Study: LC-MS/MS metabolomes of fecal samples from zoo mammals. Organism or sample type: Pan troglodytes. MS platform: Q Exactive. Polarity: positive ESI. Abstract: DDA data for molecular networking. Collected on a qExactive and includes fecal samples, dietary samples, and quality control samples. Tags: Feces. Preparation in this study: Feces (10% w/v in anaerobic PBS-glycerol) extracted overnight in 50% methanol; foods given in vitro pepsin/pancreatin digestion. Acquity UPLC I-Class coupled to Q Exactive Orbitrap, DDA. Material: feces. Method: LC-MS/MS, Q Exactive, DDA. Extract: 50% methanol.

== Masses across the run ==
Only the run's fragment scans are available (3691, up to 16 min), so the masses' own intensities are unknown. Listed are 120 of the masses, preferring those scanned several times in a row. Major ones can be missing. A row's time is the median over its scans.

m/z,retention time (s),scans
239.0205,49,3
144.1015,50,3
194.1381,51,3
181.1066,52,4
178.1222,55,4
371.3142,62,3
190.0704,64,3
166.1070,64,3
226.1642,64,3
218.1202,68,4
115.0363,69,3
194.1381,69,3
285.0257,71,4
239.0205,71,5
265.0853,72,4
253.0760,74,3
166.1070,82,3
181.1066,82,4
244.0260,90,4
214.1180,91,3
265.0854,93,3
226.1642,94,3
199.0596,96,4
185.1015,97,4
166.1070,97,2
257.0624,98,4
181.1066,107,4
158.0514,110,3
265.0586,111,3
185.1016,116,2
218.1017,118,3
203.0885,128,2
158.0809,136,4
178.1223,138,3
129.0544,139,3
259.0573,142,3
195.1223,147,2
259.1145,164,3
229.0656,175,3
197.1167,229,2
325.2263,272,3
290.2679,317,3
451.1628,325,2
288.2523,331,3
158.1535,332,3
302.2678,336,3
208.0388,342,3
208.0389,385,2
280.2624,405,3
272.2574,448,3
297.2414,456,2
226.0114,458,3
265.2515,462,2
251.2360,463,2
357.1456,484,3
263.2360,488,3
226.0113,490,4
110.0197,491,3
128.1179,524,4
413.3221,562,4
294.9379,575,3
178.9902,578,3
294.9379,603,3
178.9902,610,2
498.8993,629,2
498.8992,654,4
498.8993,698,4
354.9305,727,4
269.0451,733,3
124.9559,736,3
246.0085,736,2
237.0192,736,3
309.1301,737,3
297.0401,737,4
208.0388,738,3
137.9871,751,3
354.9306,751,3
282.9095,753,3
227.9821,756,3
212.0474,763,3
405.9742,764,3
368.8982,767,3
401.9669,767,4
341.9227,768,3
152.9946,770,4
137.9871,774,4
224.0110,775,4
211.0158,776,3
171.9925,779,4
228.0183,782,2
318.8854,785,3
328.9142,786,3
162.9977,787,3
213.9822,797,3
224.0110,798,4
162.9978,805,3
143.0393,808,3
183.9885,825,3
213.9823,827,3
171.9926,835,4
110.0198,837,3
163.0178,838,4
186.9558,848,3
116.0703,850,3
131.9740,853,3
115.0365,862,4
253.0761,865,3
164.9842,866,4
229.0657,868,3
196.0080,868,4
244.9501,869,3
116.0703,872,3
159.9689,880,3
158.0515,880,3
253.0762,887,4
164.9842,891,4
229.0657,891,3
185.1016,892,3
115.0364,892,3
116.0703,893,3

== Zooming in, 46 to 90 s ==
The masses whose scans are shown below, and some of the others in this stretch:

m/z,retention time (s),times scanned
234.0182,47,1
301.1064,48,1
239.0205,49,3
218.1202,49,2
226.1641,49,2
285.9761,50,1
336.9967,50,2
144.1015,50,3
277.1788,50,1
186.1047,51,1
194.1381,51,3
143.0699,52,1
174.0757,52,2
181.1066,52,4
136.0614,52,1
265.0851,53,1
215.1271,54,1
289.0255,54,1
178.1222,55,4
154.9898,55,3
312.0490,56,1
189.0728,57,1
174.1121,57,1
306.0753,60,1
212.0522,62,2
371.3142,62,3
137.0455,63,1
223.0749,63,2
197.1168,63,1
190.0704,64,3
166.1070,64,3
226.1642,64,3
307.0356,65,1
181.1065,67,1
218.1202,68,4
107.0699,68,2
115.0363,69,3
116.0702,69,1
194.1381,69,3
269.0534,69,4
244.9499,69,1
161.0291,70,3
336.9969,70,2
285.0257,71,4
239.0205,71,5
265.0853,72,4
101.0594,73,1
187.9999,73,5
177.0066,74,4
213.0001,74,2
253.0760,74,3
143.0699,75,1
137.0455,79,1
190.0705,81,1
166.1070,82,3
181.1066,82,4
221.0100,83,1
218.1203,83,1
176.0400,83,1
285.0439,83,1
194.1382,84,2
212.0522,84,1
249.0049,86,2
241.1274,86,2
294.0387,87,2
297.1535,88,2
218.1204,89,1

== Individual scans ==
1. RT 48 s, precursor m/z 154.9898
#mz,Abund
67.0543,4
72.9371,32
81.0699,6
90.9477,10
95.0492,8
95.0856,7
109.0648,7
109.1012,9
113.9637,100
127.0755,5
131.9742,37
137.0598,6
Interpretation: Reads as inorganic or metal-containing ion.

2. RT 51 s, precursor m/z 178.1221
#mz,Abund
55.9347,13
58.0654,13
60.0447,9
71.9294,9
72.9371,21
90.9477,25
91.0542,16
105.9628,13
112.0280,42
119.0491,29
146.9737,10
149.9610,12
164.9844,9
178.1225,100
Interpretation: Ion formula probably C11H16NO+.

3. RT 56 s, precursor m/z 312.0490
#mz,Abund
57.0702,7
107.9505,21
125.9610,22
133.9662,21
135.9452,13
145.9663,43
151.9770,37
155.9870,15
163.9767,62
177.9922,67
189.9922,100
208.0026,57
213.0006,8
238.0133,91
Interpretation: Probably not a sample metabolite as such: iron adduct ion, FeC9H20O8+.

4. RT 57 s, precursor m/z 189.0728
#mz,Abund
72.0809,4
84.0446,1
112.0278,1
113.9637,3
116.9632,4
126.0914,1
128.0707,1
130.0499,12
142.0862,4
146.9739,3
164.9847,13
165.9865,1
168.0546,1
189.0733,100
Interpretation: Composition C6H14NaO5+; not identified further. Another ion of the same compound would help confirm this.

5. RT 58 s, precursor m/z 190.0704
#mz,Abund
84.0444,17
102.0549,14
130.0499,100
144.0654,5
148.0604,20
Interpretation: [M+H]+, C7H11NO5, CC(=O)NC(CCC(=O)O)C(=O)O, N-acetyl-dl-glutamic acid [level 2]. Class: Organic acids and derivatives > Carboxylic acids and derivatives.
Assigned peaks:
  84.0444 C4H6NO+ loss of C3H6O4
  102.0549 C4H8NO2+ loss of C3H4O3
  130.0499 C5H8NO3+ (piece *CC(NC(C)=O)C(=O)O)
  144.0654 C6H10NO3+ loss of CH2O2
  148.0604 C5H10NO4+ loss of C2H2O

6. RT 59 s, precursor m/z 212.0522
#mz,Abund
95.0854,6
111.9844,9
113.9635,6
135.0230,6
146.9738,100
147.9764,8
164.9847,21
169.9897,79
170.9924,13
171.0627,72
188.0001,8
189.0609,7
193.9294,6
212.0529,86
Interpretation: Comes out with scan 5, and together they fit one molecule, C7H11NO5, as [M+H]+ there and [M+Na]+ here. That would make the ion C7H11NNaO5+.

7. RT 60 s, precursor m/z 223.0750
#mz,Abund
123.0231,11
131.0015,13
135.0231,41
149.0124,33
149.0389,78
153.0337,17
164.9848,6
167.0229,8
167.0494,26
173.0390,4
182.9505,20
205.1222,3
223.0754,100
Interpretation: Ion formula probably C10H16NaO2S+. Another ion of the same compound would help confirm this.
Assigned peaks:
  123.0231 C5H8NaS+ loss of C5H8O2
  135.0231 C6H8NaS+ loss of C4H8O2
  149.0389 C7H10NaS+ loss of C3H6O2
  153.0337 C6H10NaOS+ loss of C4H6O
  167.0494 C7H12NaOS+ loss of C3H4O
  223.0754 precursor

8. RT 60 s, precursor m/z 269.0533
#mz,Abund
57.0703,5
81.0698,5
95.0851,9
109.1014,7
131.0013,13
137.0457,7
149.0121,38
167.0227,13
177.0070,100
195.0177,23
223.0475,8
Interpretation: Reads as metal adduct ion.

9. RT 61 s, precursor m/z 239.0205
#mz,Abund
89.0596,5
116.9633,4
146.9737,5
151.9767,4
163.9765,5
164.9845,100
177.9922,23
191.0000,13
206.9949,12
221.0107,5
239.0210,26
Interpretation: Probably not a sample metabolite as such: iron adduct ion, FeC6H15O6+.

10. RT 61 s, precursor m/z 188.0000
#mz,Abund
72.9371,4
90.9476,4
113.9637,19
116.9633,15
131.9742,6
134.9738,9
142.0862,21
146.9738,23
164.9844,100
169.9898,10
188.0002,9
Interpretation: Reads as inorganic or metal-containing ion.

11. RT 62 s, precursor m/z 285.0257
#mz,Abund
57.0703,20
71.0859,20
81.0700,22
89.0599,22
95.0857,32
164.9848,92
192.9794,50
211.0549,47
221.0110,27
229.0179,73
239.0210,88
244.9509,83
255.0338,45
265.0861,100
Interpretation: Probably not a sample metabolite as such: iron adduct ion, FeC7H17O8+. This scan alone may not settle the call.

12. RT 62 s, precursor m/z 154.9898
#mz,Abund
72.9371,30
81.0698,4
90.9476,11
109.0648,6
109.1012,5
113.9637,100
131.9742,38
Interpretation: Reads as inorganic or metal-containing ion.

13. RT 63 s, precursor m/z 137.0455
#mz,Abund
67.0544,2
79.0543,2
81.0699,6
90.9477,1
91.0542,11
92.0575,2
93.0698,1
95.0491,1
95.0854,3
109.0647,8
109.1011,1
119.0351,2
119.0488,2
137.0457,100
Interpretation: Composition C5H5N4O+; not identified further.

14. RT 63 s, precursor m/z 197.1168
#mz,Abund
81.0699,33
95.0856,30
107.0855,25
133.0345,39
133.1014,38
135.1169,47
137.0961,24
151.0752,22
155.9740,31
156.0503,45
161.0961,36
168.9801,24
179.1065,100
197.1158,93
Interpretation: [M+H]+ of C11H16O3; best candidate, uncertain: Loliolide, CC1(C)CC(O)CC2(C)OC(=O)C=C12.
Assigned peaks:
  81.0699 C6H9+ loss of C5H8O3
  95.0856 C7H11+ loss of C4H6O3
  107.0855 C8H11+ loss of C3H6O3
  133.1014 C10H13+ loss of CH2O2 + H2O
  135.1169 C10H15+ loss of CH2O3
  137.0961 C9H13O+ loss of C2H4O2
  151.0752 C9H11O2+ loss of C2H6O
  161.0961 C11H13O+ loss of 2 H2O
  179.1065 C11H15O2+ loss of H2O
  197.1158 precursor
Ranked candidates for C11H16O3 [M+H]+:
  Loliolide, CC1(C)CC(O)CC2(C)OC(=O)C=C12, p=66%
  other, p=34%

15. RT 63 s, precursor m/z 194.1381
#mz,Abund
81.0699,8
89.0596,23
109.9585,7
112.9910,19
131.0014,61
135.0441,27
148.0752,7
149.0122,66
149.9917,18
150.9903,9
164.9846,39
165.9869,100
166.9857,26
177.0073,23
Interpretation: Ion formula probably C8H20NO4+. This scan alone may not settle the call. Much of the strong signal is not assigned to this ion.

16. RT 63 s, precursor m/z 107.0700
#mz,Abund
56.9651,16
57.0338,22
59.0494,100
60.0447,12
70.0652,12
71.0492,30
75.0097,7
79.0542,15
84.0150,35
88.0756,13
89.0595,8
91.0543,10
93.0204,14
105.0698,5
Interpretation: Losses from the precursor: 2 H2O to 71.0492. By mass alone: 89.0595 C4H9O2+, 70.0652 C4H8N+, 60.0447 C2H6NO+, 59.0494 C3H7O+. No confident formula. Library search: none.

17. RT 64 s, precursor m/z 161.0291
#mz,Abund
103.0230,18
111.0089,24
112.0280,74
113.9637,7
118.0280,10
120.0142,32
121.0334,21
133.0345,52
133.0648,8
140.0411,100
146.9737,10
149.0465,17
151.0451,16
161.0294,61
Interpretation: Probably not a sample metabolite as such: magnesium adduct ion, MgC5H8NO2Na+.

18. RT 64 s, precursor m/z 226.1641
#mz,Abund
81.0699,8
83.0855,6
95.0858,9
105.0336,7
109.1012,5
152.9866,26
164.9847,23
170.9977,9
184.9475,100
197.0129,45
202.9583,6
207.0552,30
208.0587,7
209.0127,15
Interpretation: By mass alone: 109.1012 C8H13+, 95.0858 C7H11+, 83.0855 C6H11+, 81.0699 C6H9+. No confident formula. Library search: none.

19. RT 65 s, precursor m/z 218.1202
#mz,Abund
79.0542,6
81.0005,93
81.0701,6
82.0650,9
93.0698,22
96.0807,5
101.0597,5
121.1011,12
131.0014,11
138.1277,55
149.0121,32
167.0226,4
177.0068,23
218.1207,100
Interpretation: Ion formula probably C10H20NO2S+.
Assigned peaks:
  79.0542 C6H7+
  81.0005 CH5O2S+ loss of C9H15N
  81.0701 C6H9+ loss of C4H11NO2S
  82.0650 C5H8N+ loss of C5H12O2S
  93.0698 C7H9+
  96.0807 C6H10N+ loss of C4H10O2S
  101.0597 C5H9O2+ loss of C5H11NS
  121.1011 C9H13+
  138.1277 C9H16N+ loss of CH4O2S
  218.1207 precursor
Ranked candidates for C10H19NO2S [M+H]+:
  9-methylsulfonylnonanenitrile, CS(=O)(=O)CCCCCCCCC#N, p=44%
  other, p=56%

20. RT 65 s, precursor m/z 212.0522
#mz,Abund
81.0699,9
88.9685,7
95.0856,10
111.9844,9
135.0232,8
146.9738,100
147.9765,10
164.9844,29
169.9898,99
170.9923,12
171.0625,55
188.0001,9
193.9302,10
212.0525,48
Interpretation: Elutes with scan 5, and the two masses fit one molecule, C7H11NO5, as [M+H]+ there and [M+Na]+ here. The ion is then C7H11NNaO5+.

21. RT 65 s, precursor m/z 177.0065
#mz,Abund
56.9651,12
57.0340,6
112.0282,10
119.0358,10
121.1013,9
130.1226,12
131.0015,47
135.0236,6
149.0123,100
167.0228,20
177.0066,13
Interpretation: Reads as metal adduct ion.

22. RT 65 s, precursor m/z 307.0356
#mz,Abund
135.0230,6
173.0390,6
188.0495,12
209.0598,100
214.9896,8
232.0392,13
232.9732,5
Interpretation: Losses from the precursor: H3PO4 to 209.0598. Tentative formulas, best first: C14H12O6P+ 0.22; C15H12ClO5+ 0.13. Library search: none.

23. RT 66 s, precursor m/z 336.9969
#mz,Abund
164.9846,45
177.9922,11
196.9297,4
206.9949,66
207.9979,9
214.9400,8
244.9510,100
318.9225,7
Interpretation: Reads as inorganic or metal-containing ion.

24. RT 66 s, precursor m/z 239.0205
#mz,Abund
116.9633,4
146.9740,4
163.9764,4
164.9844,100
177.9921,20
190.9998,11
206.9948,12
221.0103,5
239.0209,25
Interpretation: Probably not a sample metabolite as such: iron adduct ion, FeC6H15O6+.

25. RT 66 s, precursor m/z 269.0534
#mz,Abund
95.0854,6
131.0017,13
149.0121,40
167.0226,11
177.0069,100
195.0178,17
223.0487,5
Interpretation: Reads as metal adduct ion.

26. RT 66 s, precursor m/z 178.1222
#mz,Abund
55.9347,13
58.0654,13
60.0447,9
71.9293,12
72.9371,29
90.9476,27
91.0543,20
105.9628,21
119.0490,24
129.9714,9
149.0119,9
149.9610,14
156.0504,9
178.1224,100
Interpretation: Ion formula probably C11H16NO+.

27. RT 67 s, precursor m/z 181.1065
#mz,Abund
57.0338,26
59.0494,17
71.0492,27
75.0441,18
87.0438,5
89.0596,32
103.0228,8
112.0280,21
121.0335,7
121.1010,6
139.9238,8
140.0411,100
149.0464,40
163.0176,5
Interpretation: Likely formula C7H16O5 ([M+H]+, ion C7H17O5+). Much of the strong signal is not assigned to this ion.

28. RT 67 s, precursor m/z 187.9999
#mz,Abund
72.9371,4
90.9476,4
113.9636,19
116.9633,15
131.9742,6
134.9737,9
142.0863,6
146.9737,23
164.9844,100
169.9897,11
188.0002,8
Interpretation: Reads as inorganic or metal-containing ion.

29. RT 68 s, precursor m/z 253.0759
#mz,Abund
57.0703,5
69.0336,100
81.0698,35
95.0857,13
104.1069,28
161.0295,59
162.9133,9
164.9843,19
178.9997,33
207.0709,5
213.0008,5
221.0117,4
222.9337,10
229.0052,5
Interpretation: By mass alone: 95.0857 C7H11+, 81.0698 C6H9+, 69.0336 C4H5O+, 57.0703 C4H9+. No confident formula. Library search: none.

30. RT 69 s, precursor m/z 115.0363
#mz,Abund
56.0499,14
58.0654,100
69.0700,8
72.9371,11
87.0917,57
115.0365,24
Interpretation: No confident formula. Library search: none.

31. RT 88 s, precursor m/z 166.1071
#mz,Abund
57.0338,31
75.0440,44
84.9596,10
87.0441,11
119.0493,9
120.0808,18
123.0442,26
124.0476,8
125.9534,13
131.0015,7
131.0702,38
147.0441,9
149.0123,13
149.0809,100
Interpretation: Likely formula C6H12O4 ([M+NH4]+, ion C6H16NO4+).
Assigned peaks:
  57.0338 C3H5O+
  75.0440 C3H7O2+ loss of C3H9NO2
  87.0441 C4H7O2+
  131.0702 C6H11O3+ loss of H2O + NH3
  149.0809 C6H13O4+ loss of NH3
Ranked candidates for C6H12O4 [M+NH4]+:
  Glycerol 1-propanoate, CCC(=O)OCC(O)CO, p=12%
  3-(oxiran-2-ylmethoxy)propane-1,2-diol, OCC(O)COCC1CO1, p=11%
  2-(2-hydroxyethyl)-1,3-dioxan-5-ol, OCCC1OCC(O)CO1, p=7%
  [5-(hydroxymethyl)-1,4-dioxan-2-yl]methanol, OCC1COC(CO)CO1, p=5%
  other, p=65%

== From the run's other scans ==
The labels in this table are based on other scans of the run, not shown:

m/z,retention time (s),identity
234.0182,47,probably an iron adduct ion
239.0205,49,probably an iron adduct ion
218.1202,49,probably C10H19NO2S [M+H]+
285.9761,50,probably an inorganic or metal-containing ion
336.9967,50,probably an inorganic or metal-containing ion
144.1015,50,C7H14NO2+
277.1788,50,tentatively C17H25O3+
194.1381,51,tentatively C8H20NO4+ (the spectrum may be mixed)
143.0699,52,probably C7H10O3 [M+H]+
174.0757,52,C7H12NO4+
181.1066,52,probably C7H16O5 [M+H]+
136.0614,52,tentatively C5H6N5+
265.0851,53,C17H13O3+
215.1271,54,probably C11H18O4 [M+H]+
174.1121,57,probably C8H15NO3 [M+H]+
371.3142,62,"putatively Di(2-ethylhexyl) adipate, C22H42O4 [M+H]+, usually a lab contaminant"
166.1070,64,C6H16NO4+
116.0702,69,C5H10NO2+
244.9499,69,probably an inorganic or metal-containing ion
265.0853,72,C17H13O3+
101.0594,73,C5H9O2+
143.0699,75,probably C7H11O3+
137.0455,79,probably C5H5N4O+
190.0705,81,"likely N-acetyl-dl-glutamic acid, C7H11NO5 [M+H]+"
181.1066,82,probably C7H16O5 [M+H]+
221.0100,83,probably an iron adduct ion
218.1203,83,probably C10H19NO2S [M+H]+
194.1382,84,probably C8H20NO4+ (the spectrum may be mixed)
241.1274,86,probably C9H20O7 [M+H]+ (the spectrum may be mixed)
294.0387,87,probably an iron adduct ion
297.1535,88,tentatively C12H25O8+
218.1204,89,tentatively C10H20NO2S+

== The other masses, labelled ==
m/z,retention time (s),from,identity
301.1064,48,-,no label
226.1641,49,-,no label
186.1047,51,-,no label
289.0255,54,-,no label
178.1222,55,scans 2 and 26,tentatively C11H16NO+
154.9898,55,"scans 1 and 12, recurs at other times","probably an inorganic or metal-containing ion (perhaps background, or a peak's tail)"
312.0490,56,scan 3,probably an iron adduct ion
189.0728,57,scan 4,probably C6H14NaO5+
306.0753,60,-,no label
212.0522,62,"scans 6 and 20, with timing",probably [M+Na]+ of the molecule that gives 190.0704 (putatively N-acetyl-dl-glutamic acid)
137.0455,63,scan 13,probably C5H5N4O+
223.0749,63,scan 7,tentatively C10H16NaO2S+
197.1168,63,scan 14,"tentatively Loliolide, C11H16O3 [M+H]+"
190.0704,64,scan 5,"putatively N-acetyl-dl-glutamic acid, C7H11NO5 [M+H]+"
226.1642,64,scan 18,no label
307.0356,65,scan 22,no label
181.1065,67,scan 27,probably C7H16O5 [M+H]+ (the spectrum may be mixed)
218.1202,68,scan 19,tentatively C10H20NO2S+
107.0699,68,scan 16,no label
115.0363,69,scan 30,no label
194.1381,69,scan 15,tentatively C8H20NO4+ (the spectrum may be mixed)
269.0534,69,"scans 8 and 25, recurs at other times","probably a metal adduct ion (perhaps background, or a peak's tail)"
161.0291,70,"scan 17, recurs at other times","probably a magnesium adduct ion (perhaps background, or a peak's tail)"
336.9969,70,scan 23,probably an inorganic or metal-containing ion
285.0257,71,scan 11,probably an iron adduct ion
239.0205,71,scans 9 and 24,probably an iron adduct ion
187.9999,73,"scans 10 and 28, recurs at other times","probably an inorganic or metal-containing ion (perhaps background, or a peak's tail)"
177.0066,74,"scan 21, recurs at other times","probably a metal adduct ion (perhaps background, or a peak's tail)"
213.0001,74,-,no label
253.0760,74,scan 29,no label
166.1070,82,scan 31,probably C6H12O4 [M+NH4]+
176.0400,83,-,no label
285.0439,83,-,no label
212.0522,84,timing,probably [M+Na]+ of the molecule that gives 190.0705 (likely N-acetyl-dl-glutamic acid)
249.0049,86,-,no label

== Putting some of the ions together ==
- At 64 s, 2 masses probably come from one molecule, putatively N-acetyl-dl-glutamic acid (C7H11NO5): 190.0704 [M+H]+ and 212.0522 [M+Na]+.
- At 81 s, 2 masses probably come from one molecule, likely N-acetyl-dl-glutamic acid (C7H11NO5): 190.0705 [M+H]+ and 212.0522 [M+Na]+.